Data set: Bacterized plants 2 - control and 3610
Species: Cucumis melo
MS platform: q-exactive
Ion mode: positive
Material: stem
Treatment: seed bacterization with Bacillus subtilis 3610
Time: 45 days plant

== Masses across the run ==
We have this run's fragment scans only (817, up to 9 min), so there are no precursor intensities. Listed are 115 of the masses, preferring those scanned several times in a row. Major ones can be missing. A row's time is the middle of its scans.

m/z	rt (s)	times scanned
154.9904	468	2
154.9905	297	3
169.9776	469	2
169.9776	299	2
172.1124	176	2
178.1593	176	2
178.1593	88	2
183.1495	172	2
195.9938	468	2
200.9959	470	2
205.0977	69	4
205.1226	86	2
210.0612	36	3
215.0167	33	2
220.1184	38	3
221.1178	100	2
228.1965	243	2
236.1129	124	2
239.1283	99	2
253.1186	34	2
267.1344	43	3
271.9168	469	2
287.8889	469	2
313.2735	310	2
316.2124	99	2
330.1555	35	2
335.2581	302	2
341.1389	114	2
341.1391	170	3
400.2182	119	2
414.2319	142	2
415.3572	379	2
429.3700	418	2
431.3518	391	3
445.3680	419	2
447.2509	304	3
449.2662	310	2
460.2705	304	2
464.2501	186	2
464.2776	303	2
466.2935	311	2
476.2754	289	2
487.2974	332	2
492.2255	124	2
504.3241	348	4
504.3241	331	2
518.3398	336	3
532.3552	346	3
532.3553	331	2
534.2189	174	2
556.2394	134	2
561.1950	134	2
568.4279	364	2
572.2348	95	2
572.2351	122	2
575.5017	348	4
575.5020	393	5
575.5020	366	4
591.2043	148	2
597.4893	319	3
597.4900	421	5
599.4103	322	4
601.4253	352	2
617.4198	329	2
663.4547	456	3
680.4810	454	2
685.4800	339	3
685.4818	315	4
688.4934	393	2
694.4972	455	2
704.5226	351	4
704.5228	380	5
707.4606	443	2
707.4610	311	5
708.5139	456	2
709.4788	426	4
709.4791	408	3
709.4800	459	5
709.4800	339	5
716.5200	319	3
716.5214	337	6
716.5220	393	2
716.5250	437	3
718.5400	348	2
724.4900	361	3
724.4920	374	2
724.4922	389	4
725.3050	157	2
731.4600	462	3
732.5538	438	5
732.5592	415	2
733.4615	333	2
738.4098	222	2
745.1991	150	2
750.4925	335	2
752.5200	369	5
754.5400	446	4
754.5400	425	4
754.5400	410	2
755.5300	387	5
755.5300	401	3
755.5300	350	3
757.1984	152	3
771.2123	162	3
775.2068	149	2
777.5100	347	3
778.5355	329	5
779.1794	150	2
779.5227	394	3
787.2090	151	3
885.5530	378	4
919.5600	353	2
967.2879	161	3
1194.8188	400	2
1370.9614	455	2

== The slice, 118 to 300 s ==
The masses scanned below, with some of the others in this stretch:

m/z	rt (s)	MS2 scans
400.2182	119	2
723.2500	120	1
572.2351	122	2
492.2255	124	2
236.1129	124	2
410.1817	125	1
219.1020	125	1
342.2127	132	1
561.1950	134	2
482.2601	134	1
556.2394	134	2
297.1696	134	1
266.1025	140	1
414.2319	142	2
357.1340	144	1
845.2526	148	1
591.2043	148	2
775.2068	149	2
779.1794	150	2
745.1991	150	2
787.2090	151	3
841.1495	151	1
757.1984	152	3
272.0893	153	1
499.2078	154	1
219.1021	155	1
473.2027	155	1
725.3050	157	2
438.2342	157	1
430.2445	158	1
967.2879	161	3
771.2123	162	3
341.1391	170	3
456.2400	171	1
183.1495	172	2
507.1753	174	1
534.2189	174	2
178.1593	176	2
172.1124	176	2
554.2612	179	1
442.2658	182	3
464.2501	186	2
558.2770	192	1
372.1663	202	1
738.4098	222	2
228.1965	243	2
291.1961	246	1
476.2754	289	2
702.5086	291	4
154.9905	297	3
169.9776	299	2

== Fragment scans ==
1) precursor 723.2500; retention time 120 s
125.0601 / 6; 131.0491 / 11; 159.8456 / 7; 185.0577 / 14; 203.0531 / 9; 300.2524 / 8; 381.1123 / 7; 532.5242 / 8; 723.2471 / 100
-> Ion C32H44NaO17+, likely [M+Na]+ of C32H44O17; structure open. This scan alone may not settle the call.
Structure candidates for C32H44O17 [M+Na]+, most likely first: COc1cc(C=CCOC2OC(CO)C(O)C(O)C2O)ccc1OC(CO)C(O)c1ccc(OC2OC(CO)C(O)C(O)C2O)c(OC)c1 (6%) | COc1cc(C(OC2OC(CO)C(O)C(O)C2O)C(COC2OC(CO)C(O)C(O)C2O)Oc2ccc(C=CCO)cc2OC)ccc1O (in silico) (6%) | COc1cc(C(OC2OC(CO)C(O)C(O)C2O)C(CO)Oc2ccc(C=CCOC3OC(CO)C(O)C(O)C3O)cc2OC)ccc1O (in silico) (3%) | something else (85%)
Assigned peaks: m/z 723.2471 C32H44NaO17+ (precursor) | m/z 381.1123 C25H17O4+ | m/z 203.0531 C6H12NaO6+ | m/z 185.0577 C10H10NaO2+ | m/z 131.0491 C9H7O+ | m/z 125.0601 C7H9O2+

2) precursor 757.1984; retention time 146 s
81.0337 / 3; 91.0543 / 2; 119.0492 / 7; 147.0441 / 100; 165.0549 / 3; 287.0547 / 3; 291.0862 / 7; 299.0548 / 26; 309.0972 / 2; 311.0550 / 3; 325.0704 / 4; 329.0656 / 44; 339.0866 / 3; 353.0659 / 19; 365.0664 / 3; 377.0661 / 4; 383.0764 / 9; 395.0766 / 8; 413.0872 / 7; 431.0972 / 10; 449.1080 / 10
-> Isoorientin 2''-[p-coumaroyl-(->6)-glucoside], O=C(C=Cc1ccc(O)cc1)OCC1OC(OC2C(c3c(O)cc4oc(-c5ccc(O)c(O)c5)cc(=O)c4c3O)OC(CO)C(O)C2O)C(O)C(O)C1O or a close isomer (C36H36O18, [M+H]+). Likely class: Flavonoids.
Structure candidates for C36H36O18 [M+H]+, most likely first: Isoorientin 2''-[p-coumaroyl-(->6)-glucoside], O=C(C=Cc1ccc(O)cc1)OCC1OC(OC2C(c3c(O)cc4oc(-c5ccc(O)c(O)c5)cc(=O)c4c3O)OC(CO)C(O)C2O)C(O)C(O)C1O (10%) | O=C(C=Cc1ccc(O)cc1)OCC1OC(Oc2cc3oc(-c4ccc(O)c(O)c4)cc(=O)c3c(O)c2C2OC(CO)C(O)C(O)C2O)C(O)C(O)C1O (in silico) (7%) | something else (83%)
Assigned peaks: m/z 449.1080 C21H21O11+ | m/z 431.0972 C21H19O10+ | m/z 413.0872 C21H17O9+ | m/z 395.0766 C21H15O8+ | m/z 383.0764 C20H15O8+ | m/z 377.0661 C21H13O7+ | m/z 353.0659 C19H13O7+ | m/z 329.0656 C17H13O7+ | m/z 325.0704 C18H13O6+ | m/z 299.0548 C16H11O6+ | m/z 291.0862 C15H15O6+ | m/z 147.0441 C9H7O2+ | m/z 119.0492 C8H7O+

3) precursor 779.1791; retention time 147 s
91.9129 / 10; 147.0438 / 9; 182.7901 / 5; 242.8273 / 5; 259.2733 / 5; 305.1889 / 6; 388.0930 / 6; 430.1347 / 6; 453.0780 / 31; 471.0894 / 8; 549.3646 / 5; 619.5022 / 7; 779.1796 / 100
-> Elutes with scan 2, and together they fit one molecule, C36H36O18, as [M+H]+ there and [M+Na]+ here. That would make the ion C36H36NaO18+.
Assigned peaks: m/z 779.1796 C36H36NaO18+ (precursor) | m/z 471.0894 C21H20NaO11+ | m/z 453.0780 C21H18NaO10+ | m/z 147.0438 C9H7O2+

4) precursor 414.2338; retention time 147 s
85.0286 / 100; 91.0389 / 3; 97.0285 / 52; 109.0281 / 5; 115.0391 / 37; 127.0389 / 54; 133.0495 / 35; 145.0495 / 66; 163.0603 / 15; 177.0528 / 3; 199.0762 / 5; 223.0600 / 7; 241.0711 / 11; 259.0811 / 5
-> Ion C17H36NO10+, likely [M+NH4]+ of C17H32O10; structure open.
Structure candidates for C17H32O10 [M+NH4]+, most likely first: hexyl 6-O-pentopyranosylhexopyranoside, CCCCCCOC1OC(COC2OCC(O)C(O)C2O)C(O)C(O)C1O (42%) | 1-Hexanol arabinosylglucoside, CCCCCCOC1OC(COC2OC(CO)C(O)C2O)C(O)C(O)C1O (9%) | something else (49%)
Assigned peaks: m/z 223.0600 C11H11O5+ | m/z 199.0762 C13H11O2+ | m/z 163.0603 C6H11O5+ | m/z 145.0495 C6H9O4+ | m/z 133.0495 C5H9O4+ | m/z 127.0389 C6H7O3+ | m/z 115.0391 C5H7O3+ | m/z 109.0281 C6H5O2+ | m/z 97.0285 C5H5O2+ | m/z 85.0286 C4H5O2+

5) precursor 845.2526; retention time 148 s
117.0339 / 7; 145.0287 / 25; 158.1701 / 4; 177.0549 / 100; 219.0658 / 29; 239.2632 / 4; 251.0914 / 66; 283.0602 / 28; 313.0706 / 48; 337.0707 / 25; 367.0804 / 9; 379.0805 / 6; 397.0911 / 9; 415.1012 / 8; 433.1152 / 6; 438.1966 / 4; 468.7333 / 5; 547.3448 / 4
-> Ion C40H45O20+, likely [M+H]+ of C40H44O20; structure open. Likely class: Flavonoids.
Assigned peaks: m/z 433.1152 C21H21O10+ | m/z 415.1012 C21H19O9+ | m/z 397.0911 C21H17O8+ | m/z 379.0805 C21H15O7+ | m/z 367.0804 C20H15O7+ | m/z 337.0707 C19H13O6+ | m/z 313.0706 C17H13O6+ | m/z 283.0602 C16H11O5+ | m/z 251.0914 C13H15O5+ | m/z 219.0658 C12H11O4+ | m/z 177.0549 C10H9O3+ | m/z 145.0287 C9H5O2+ | m/z 117.0339 C8H5O+

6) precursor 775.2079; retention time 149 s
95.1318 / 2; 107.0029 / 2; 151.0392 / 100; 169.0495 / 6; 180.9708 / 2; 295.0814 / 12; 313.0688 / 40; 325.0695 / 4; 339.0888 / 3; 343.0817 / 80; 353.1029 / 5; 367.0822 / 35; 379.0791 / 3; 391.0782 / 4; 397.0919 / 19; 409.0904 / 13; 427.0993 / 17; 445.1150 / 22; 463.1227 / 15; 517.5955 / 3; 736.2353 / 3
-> Ion C36H39O19+, likely [M+H]+ of C36H38O19; structure open.
Structure candidates for C36H38O19 [M+H]+, most likely first: COc1cc(C(=O)OCC2OC(OC3C(c4c(OC)cc5oc(-c6ccc(O)c(O)c6)cc(=O)c5c4O)OC(CO)C(O)C3O)C(O)C(O)C2O)ccc1O (in silico) (13%) | COc1cc(C(=O)OCC2OC(OC3C(c4c(O)cc5oc(-c6ccc(O)c(OC)c6)cc(=O)c5c4O)OC(CO)C(O)C3O)C(O)C(O)C2O)ccc1O (in silico) (8%) | something else (79%)
Assigned peaks: m/z 463.1227 C22H23O11+ | m/z 445.1150 C22H21O10+ | m/z 409.0904 C22H17O8+ | m/z 397.0919 C21H17O8+ | m/z 367.0822 C20H15O7+ | m/z 353.1029 C20H17O6+ | m/z 343.0817 C18H15O7+ | m/z 295.0814 C14H15O7+ | m/z 169.0495 C8H9O4+ | m/z 151.0392 C8H7O3+

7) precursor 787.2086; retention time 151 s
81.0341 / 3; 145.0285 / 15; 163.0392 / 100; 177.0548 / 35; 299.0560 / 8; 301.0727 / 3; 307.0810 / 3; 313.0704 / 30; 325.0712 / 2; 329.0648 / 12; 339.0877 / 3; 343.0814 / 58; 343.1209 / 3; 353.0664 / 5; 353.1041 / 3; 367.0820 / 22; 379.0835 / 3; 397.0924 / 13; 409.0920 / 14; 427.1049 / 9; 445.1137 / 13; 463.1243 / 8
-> Ion C37H39O19+, likely [M+H]+ of C37H38O19; structure open. Likely class: Flavonoids.
Structure candidates for C37H38O19 [M+H]+, most likely first: COc1cc(-c2cc(=O)c3c(O)c(C4OC(CO)C(O)C(O)C4OC4OC(COC(=O)C=Cc5ccc(O)c(O)c5)C(O)C(O)C4O)c(O)cc3o2)ccc1O (in silico) (9%) | COc1cc2oc(-c3ccc(O)c(O)c3)cc(=O)c2c(O)c1C1OC(CO)C(O)C(O)C1OC1OC(COC(=O)C=Cc2ccc(O)c(O)c2)C(O)C(O)C1O (in silico) (6%) | something else (85%)
Assigned peaks: m/z 463.1243 C22H23O11+ | m/z 445.1137 C22H21O10+ | m/z 409.0920 C22H17O8+ | m/z 397.0924 C21H17O8+ | m/z 367.0820 C20H15O7+ | m/z 353.0664 C19H13O7+ | m/z 343.0814 C18H15O7+ | m/z 329.0648 C17H13O7+ | m/z 313.0704 C17H13O6+ | m/z 299.0560 C16H11O6+ | m/z 177.0548 C10H9O3+ | m/z 163.0392 C9H7O3+ | m/z 145.0285 C9H5O2+

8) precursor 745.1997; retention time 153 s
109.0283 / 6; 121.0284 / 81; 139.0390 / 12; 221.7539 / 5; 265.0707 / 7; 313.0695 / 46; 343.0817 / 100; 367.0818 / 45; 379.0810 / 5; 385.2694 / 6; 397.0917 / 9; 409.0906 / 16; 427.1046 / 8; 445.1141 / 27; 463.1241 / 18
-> Ion C35H37O18+, likely [M+H]+ of C35H36O18; structure open. Likely class: Flavonoids.
Structure candidates for C35H36O18 [M+H]+, most likely first: COc1cc(-c2cc(=O)c3c(O)c(C4OC(CO)C(O)C(O)C4OC4OC(COC(=O)c5ccc(O)cc5)C(O)C(O)C4O)c(O)cc3o2)ccc1O (in silico) (7%) | COc1cc2oc(-c3ccc(O)c(O)c3)cc(=O)c2c(O)c1C1OC(CO)C(O)C(O)C1OC1OC(COC(=O)c2ccc(O)cc2)C(O)C(O)C1O (in silico) (6%) | something else (87%)
Assigned peaks: m/z 463.1241 C22H23O11+ | m/z 445.1141 C22H21O10+ | m/z 427.1046 C22H19O9+ | m/z 409.0906 C22H17O8+ | m/z 397.0917 C21H17O8+ | m/z 379.0810 C21H15O7+ | m/z 367.0818 C20H15O7+ | m/z 343.0817 C18H15O7+ | m/z 313.0695 C17H13O6+ | m/z 265.0707 C13H13O6+ | m/z 139.0390 C7H7O3+ | m/z 121.0284 C7H5O2+ | m/z 109.0283 C6H5O2+

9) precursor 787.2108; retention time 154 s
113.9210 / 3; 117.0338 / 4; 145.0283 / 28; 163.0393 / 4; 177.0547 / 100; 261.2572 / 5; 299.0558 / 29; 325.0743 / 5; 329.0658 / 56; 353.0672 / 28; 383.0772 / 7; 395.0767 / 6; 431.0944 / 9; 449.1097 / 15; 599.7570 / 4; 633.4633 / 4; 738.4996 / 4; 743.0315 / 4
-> COc1cc(C=CC(=O)OCC2OC(OC3C(c4c(O)cc5oc(-c6ccc(O)c(O)c6)cc(=O)c5c4O)OC(CO)C(O)C3O)C(O)C(O)C2O)ccc1O or a close isomer (C37H38O19, [M+H]+). Likely class: Flavonoids.
Structure candidates for C37H38O19 [M+H]+, most likely first: COc1cc(C=CC(=O)OCC2OC(OC3C(c4c(O)cc5oc(-c6ccc(O)c(O)c6)cc(=O)c5c4O)OC(CO)C(O)C3O)C(O)C(O)C2O)ccc1O (19%) | 7-O-(6-feruoylglucosyl)isoorientin, COc1cc(C=CC(=O)OCC2OC(Oc3cc4oc(-c5ccc(O)c(O)c5)cc(=O)c4c(O)c3C3OC(CO)C(O)C(O)C3O)C(O)C(O)C2O)ccc1O (8%) | something else (73%)
Assigned peaks: m/z 449.1097 C21H21O11+ | m/z 395.0767 C21H15O8+ | m/z 383.0772 C20H15O8+ | m/z 353.0672 C19H13O7+ | m/z 329.0658 C17H13O7+ | m/z 299.0558 C16H11O6+ | m/z 177.0547 C10H9O3+ | m/z 163.0393 C9H7O3+ | m/z 145.0283 C9H5O2+

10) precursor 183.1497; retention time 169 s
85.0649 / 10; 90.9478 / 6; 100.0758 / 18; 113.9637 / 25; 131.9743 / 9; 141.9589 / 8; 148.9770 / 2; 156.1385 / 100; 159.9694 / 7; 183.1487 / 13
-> Ion C10H19N2O+, likely [M+H]+ of C10H18N2O; structure open.
Assigned peaks: m/z 183.1487 C10H19N2O+ (precursor) | m/z 156.1385 C9H18NO+ | m/z 100.0758 C5H10NO+ | m/z 85.0649 C5H9O+

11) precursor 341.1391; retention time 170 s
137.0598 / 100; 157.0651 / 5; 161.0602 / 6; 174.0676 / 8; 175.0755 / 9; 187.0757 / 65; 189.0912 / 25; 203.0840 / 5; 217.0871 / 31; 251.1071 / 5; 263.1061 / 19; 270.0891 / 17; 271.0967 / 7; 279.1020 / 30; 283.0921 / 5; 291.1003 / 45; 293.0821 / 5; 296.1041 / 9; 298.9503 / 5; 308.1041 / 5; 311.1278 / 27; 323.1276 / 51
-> Ion formula C20H21O5+; adduct and structure open.
Assigned peaks: m/z 323.1276 C20H19O4+ | m/z 311.1278 C19H19O4+ | m/z 293.0821 C18H13O4+ | m/z 279.1020 C18H15O3+ | m/z 271.0967 C16H15O4+ | m/z 270.0891 C16H14O4+• | m/z 263.1061 C18H15O2+ | m/z 251.1071 C17H15O2+ | m/z 217.0871 C13H13O3+ | m/z 189.0912 C12H13O2+ | m/z 187.0757 C12H11O2+ | m/z 175.0755 C11H11O2+ | m/z 161.0602 C10H9O2+ | m/z 157.0651 C11H9O+ | m/z 137.0598 C8H9O2+

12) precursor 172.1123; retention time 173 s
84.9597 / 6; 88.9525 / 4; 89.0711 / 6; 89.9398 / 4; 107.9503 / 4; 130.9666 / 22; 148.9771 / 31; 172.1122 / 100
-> Likely inorganic or metal-containing ion.

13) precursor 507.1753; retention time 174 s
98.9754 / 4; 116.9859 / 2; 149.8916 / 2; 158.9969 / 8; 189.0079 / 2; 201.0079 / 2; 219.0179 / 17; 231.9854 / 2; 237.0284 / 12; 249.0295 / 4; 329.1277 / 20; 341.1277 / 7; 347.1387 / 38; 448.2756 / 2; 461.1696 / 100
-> Tentative formulas, best first: C18H37O12P2+ 0.12. Mass differences fit CH2O2 to 461.1696.

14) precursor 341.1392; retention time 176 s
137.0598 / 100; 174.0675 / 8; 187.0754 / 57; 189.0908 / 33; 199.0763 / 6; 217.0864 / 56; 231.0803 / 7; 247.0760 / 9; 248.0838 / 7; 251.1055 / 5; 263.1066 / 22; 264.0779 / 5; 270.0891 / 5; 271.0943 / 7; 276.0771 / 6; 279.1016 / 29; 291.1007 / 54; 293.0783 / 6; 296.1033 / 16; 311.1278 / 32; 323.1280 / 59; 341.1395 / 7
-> Ion formula C20H21O5+; adduct and structure open.
Assigned peaks: m/z 341.1395 C20H21O5+ (precursor) | m/z 323.1280 C20H19O4+ | m/z 311.1278 C19H19O4+ | m/z 296.1033 C18H16O4+• | m/z 291.1007 C19H15O3+ | m/z 279.1016 C18H15O3+ | m/z 263.1066 C18H15O2+ | m/z 247.0760 C17H11O2+ | m/z 231.0803 C17H11O+ | m/z 217.0864 C13H13O3+ | m/z 199.0763 C13H11O2+ | m/z 189.0908 C12H13O2+ | m/z 187.0754 C12H11O2+ | m/z 137.0598 C8H9O2+

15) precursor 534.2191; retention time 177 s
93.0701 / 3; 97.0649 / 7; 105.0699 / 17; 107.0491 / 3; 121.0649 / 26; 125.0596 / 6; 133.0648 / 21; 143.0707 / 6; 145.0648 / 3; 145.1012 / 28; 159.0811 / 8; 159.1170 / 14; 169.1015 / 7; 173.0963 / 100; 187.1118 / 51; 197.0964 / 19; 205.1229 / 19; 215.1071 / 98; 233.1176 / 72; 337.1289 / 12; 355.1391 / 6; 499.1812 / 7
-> Ion C23H36NO13+, likely [M+NH4]+ of C23H32O13; structure open.
Assigned peaks: m/z 499.1812 C23H31O12+ | m/z 355.1391 C17H23O8+ | m/z 337.1289 C17H21O7+ | m/z 233.1176 C14H17O3+ | m/z 215.1071 C14H15O2+ | m/z 205.1229 C13H17O2+ | m/z 197.0964 C14H13O+ | m/z 187.1118 C13H15O+ | m/z 173.0963 C12H13O+ | m/z 169.1015 C13H13+ | m/z 159.1170 C12H15+ | m/z 159.0811 C11H11O+ | m/z 145.1012 C11H13+ | m/z 143.0707 C7H11O3+ | m/z 133.0648 C9H9O+ | m/z 125.0596 C7H9O2+ | m/z 121.0649 C8H9O+ | m/z 105.0699 C8H9+ | m/z 97.0649 C6H9O+

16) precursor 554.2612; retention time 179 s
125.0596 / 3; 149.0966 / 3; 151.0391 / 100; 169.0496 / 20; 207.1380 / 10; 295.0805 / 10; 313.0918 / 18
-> Ion C27H40NO11+, likely [M+NH4]+ of C27H36O11; structure open. Likely class: Tannins.
Structure candidates for C27H36O11 [M+NH4]+, most likely first: COc1cc(C(=O)OCC2OC(OC(C)C=CC3(O)C(C)=CC(=O)CC3(C)C)C(O)C(O)C2O)ccc1O (in silico) (12%) | COc1cc(C(=O)OCC2OC(OC(C)C=CC3C4(C)COC3(C)CC(=O)C4)C(O)C(O)C2O)ccc1O (in silico) (3%) | something else (85%)
Assigned peaks: m/z 313.0918 C14H17O8+ | m/z 295.0805 C14H15O7+ | m/z 207.1380 C13H19O2+ | m/z 169.0496 C8H9O4+ | m/z 151.0391 C8H7O3+

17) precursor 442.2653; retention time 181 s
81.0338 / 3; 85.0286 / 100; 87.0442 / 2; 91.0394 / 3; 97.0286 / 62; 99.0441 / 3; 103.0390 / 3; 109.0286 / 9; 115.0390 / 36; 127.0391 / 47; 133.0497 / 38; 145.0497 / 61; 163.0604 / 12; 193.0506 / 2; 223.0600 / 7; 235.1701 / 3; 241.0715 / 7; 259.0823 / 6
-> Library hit: 2-octoxy-6-[[(2S,3R,4S,5R)-3,4,5-trihydroxyoxan-2-yl]oxymethyl]oxane-3,4,5-triol; C19H36O10; [M+NH4]+; CCCCCCCCOC1OC(COC2OCC(O)C(O)C2O)C(O)C(O)C1O. A positional isomer or stereoisomer could give the same spectrum. Class: Lipids and lipid-like molecules > Fatty Acyls.
Assigned peaks: m/z 241.0715 C11H13O6+ | m/z 223.0600 C11H11O5+ | m/z 193.0506 C10H9O4+ | m/z 163.0604 C6H11O5+ | m/z 145.0497 C6H9O4+ | m/z 133.0497 C5H9O4+ | m/z 127.0391 C6H7O3+ | m/z 115.0390 C5H7O3+ | m/z 109.0286 C6H5O2+ | m/z 103.0390 C4H7O3+ | m/z 99.0441 C5H7O2+ | m/z 97.0286 C5H5O2+ | m/z 91.0394 C3H7O3+ | m/z 87.0442 C4H7O2+ | m/z 85.0286 C4H5O2+

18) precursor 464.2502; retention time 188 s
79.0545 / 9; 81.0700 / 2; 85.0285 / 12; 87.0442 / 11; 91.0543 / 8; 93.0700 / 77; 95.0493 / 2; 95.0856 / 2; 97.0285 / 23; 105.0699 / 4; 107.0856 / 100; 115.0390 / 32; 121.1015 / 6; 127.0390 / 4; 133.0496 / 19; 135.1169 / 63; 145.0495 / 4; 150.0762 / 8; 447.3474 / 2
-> C21H34O10, [M+NH4]+: CC1(C)C2CC=C(COC3OC(COC4OCC(O)(CO)C4O)C(O)C(O)C3O)C1C2 or an isomer (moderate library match).
Assigned peaks: m/z 150.0762 C5H12NO4+ | m/z 145.0495 C6H9O4+ | m/z 135.1169 C10H15+ | m/z 133.0496 C5H9O4+ | m/z 127.0390 C6H7O3+ | m/z 115.0390 C5H7O3+ | m/z 107.0856 C8H11+ | m/z 105.0699 C8H9+ | m/z 97.0285 C5H5O2+ | m/z 95.0856 C7H11+ | m/z 93.0700 C7H9+ | m/z 91.0543 C7H7+ | m/z 87.0442 C4H7O2+ | m/z 85.0285 C4H5O2+ | m/z 79.0545 C6H7+

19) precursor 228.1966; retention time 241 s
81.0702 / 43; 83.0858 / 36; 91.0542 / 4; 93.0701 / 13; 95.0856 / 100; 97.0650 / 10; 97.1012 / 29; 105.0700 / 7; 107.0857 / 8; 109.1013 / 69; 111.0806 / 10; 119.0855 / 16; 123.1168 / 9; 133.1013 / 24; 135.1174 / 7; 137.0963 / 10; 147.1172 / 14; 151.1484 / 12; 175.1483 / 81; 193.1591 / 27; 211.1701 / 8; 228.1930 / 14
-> Ion formula C13H26NO2+; adduct and structure open.
Assigned peaks: m/z 211.1701 C13H23O2+ | m/z 193.1591 C13H21O+ | m/z 175.1483 C13H19+ | m/z 151.1484 C11H19+ | m/z 147.1172 C11H15+ | m/z 135.1174 C10H15+ | m/z 133.1013 C10H13+ | m/z 123.1168 C9H15+ | m/z 119.0855 C9H11+ | m/z 111.0806 C7H11O+ | m/z 109.1013 C8H13+ | m/z 107.0857 C8H11+ | m/z 105.0700 C8H9+ | m/z 97.1012 C7H13+ | m/z 97.0650 C6H9O+ | m/z 95.0856 C7H11+ | m/z 93.0701 C7H9+ | m/z 91.0542 C7H7+ | m/z 83.0858 C6H11+ | m/z 81.0702 C6H9+

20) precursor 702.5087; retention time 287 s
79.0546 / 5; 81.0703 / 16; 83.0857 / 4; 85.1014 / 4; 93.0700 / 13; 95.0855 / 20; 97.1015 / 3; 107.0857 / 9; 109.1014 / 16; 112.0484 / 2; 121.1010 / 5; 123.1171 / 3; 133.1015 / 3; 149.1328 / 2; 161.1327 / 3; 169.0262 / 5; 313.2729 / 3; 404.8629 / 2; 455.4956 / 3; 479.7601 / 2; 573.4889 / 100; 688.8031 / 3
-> Ion formula C38H73NO8P+; adduct and structure open. Likely class: Glycerophospholipids.
Assigned peaks: m/z 573.4889 C37H65O4+ | m/z 169.0262 C4H10O5P+ | m/z 121.1010 C9H13+ | m/z 109.1014 C8H13+ | m/z 107.0857 C8H11+ | m/z 95.0855 C7H11+ | m/z 93.0700 C7H9+ | m/z 85.1014 C6H13+ | m/z 83.0857 C6H11+ | m/z 81.0703 C6H9+ | m/z 79.0546 C6H7+

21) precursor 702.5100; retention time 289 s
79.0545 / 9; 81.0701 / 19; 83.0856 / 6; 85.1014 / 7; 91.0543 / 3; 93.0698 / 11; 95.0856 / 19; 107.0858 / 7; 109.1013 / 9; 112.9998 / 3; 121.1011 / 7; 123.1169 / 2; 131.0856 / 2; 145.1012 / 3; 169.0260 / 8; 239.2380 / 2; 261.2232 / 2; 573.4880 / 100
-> Ion formula C38H73NO8P+; adduct and structure open. Likely class: Glycerophospholipids.
Assigned peaks: m/z 573.4880 C37H65O4+ | m/z 169.0260 C4H10O5P+ | m/z 121.1011 C9H13+ | m/z 109.1013 C8H13+ | m/z 107.0858 C8H11+ | m/z 95.0856 C7H11+ | m/z 93.0698 C7H9+ | m/z 85.1014 C6H13+ | m/z 83.0856 C6H11+ | m/z 81.0701 C6H9+ | m/z 79.0545 C6H7+

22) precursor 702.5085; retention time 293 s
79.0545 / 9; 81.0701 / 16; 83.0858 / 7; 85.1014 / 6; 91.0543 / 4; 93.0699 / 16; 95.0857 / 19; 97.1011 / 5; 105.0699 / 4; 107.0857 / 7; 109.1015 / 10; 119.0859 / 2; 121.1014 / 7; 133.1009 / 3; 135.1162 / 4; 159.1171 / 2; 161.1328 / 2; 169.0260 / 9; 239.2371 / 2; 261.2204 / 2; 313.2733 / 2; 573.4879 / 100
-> Ion formula C38H73NO8P+; adduct and structure open. Likely class: Glycerophospholipids.
Assigned peaks: m/z 573.4879 C37H65O4+ | m/z 169.0260 C4H10O5P+ | m/z 135.1162 C10H15+ | m/z 121.1014 C9H13+ | m/z 109.1015 C8H13+ | m/z 107.0857 C8H11+ | m/z 105.0699 C8H9+ | m/z 97.1011 C7H13+ | m/z 95.0857 C7H11+ | m/z 93.0699 C7H9+ | m/z 91.0543 C7H7+ | m/z 85.1014 C6H13+ | m/z 83.0858 C6H11+ | m/z 81.0701 C6H9+ | m/z 79.0545 C6H7+

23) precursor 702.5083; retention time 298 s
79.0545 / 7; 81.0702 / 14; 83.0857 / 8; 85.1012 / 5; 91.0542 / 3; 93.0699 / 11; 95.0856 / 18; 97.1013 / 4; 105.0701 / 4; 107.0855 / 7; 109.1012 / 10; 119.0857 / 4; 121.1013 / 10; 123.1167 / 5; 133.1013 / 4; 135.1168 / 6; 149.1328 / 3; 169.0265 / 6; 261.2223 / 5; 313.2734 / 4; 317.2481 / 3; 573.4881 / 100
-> Ion formula C38H73NO8P+; adduct and structure open. Likely class: Glycerophospholipids.
Assigned peaks: m/z 573.4881 C37H65O4+ | m/z 261.2223 C18H29O+ | m/z 169.0265 C4H10O5P+ | m/z 135.1168 C10H15+ | m/z 133.1013 C10H13+ | m/z 123.1167 C9H15+ | m/z 121.1013 C9H13+ | m/z 109.1012 C8H13+ | m/z 107.0855 C8H11+ | m/z 95.0856 C7H11+ | m/z 93.0699 C7H9+ | m/z 85.1012 C6H13+ | m/z 83.0857 C6H11+ | m/z 81.0702 C6H9+ | m/z 79.0545 C6H7+

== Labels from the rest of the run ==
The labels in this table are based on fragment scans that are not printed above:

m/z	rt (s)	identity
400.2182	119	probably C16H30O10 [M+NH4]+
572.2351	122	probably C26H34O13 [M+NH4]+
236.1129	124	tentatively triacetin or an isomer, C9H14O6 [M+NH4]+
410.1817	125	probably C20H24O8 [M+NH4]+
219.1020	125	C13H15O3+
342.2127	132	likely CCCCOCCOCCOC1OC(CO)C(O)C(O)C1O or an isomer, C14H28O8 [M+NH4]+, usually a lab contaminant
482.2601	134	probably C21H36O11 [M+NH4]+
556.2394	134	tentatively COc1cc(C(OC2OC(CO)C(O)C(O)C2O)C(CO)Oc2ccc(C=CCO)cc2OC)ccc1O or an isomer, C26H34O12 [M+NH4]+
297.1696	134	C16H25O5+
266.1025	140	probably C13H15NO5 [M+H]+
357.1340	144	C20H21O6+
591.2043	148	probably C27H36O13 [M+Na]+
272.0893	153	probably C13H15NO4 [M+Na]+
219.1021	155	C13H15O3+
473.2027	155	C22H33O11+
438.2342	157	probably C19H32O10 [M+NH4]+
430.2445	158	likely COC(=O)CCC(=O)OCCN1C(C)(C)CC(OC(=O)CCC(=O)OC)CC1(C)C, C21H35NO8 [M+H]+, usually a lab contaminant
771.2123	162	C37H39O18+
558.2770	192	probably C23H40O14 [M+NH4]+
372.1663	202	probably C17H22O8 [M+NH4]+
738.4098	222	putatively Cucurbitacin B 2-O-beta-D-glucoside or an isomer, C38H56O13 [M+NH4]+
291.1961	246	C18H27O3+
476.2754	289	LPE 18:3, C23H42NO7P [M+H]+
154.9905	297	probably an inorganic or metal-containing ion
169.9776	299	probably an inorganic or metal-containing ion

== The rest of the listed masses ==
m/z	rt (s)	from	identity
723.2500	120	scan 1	probably C32H44O17 [M+Na]+
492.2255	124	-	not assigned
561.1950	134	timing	probably [M+Na]+ of the molecule that gives 556.2394 (C26H34O12)
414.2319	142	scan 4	probably C17H32O10 [M+NH4]+
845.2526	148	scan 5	probably C40H44O20 [M+H]+
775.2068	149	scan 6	probably C36H38O19 [M+H]+
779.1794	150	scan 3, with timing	probably [M+Na]+ of the molecule that gives 757.1984 (C36H36O18)
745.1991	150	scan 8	probably C35H36O18 [M+H]+
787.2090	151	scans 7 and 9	COc1cc(C=CC(=O)OCC2OC(OC3C(c4c(O)cc5oc(-c6ccc(O)c(O)c6)cc(=O)c5c4O)OC(CO)C(O)C3O)C(O)C(O)C2O)ccc1O or an isomer, C37H38O19 [M+H]+
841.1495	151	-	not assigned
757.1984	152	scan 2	Isoorientin 2''-[p-coumaroyl-(->6)-glucoside] or an isomer, C36H36O18 [M+H]+
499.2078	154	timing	probably [2M+H]+ of the molecule that gives 272.0893 (C13H15NO4)
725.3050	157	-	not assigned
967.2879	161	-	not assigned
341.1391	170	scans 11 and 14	C20H21O5+
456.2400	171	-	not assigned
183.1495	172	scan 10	probably C10H18N2O [M+H]+
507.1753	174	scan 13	not assigned
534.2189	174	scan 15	probably C23H32O13 [M+NH4]+
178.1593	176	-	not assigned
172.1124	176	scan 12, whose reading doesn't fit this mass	not assigned
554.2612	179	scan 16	probably C27H36O11 [M+NH4]+
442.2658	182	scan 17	putatively 2-octoxy-6-[[(2S,3R,4S,5R)-3,4,5-trihydroxyoxan-2-yl]oxymethyl]oxane-3,4,5-triol or an isomer, C19H36O10 [M+NH4]+
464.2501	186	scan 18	tentatively CC1(C)C2CC=C(COC3OC(COC4OCC(O)(CO)C4O)C(O)C(O)C3O)C1C2 or an isomer, C21H34O10 [M+NH4]+
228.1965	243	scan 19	C13H26NO2+
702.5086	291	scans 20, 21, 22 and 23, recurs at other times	C38H73NO8P+ (perhaps background, or a peak's tail)

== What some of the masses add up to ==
- At 134 s, 2 masses probably come from one molecule, tentatively COc1cc(C(OC2OC(CO)C(O)C(O)C2O)C(CO)Oc2ccc(C=CCO)cc2OC)ccc1O or an isomer (C26H34O12): 556.2394 [M+NH4]+ and 561.1950 [M+Na]+.
- At 152 s, 2 masses probably come from one molecule, Isoorientin 2''-[p-coumaroyl-(->6)-glucoside] or an isomer (C36H36O18): 757.1984 [M+H]+ and 779.1794 [M+Na]+.
- At 153 s, 2 masses probably come from one molecule, C13H15NO4: 272.0893 [M+Na]+ and 499.2078 [2M+H]+.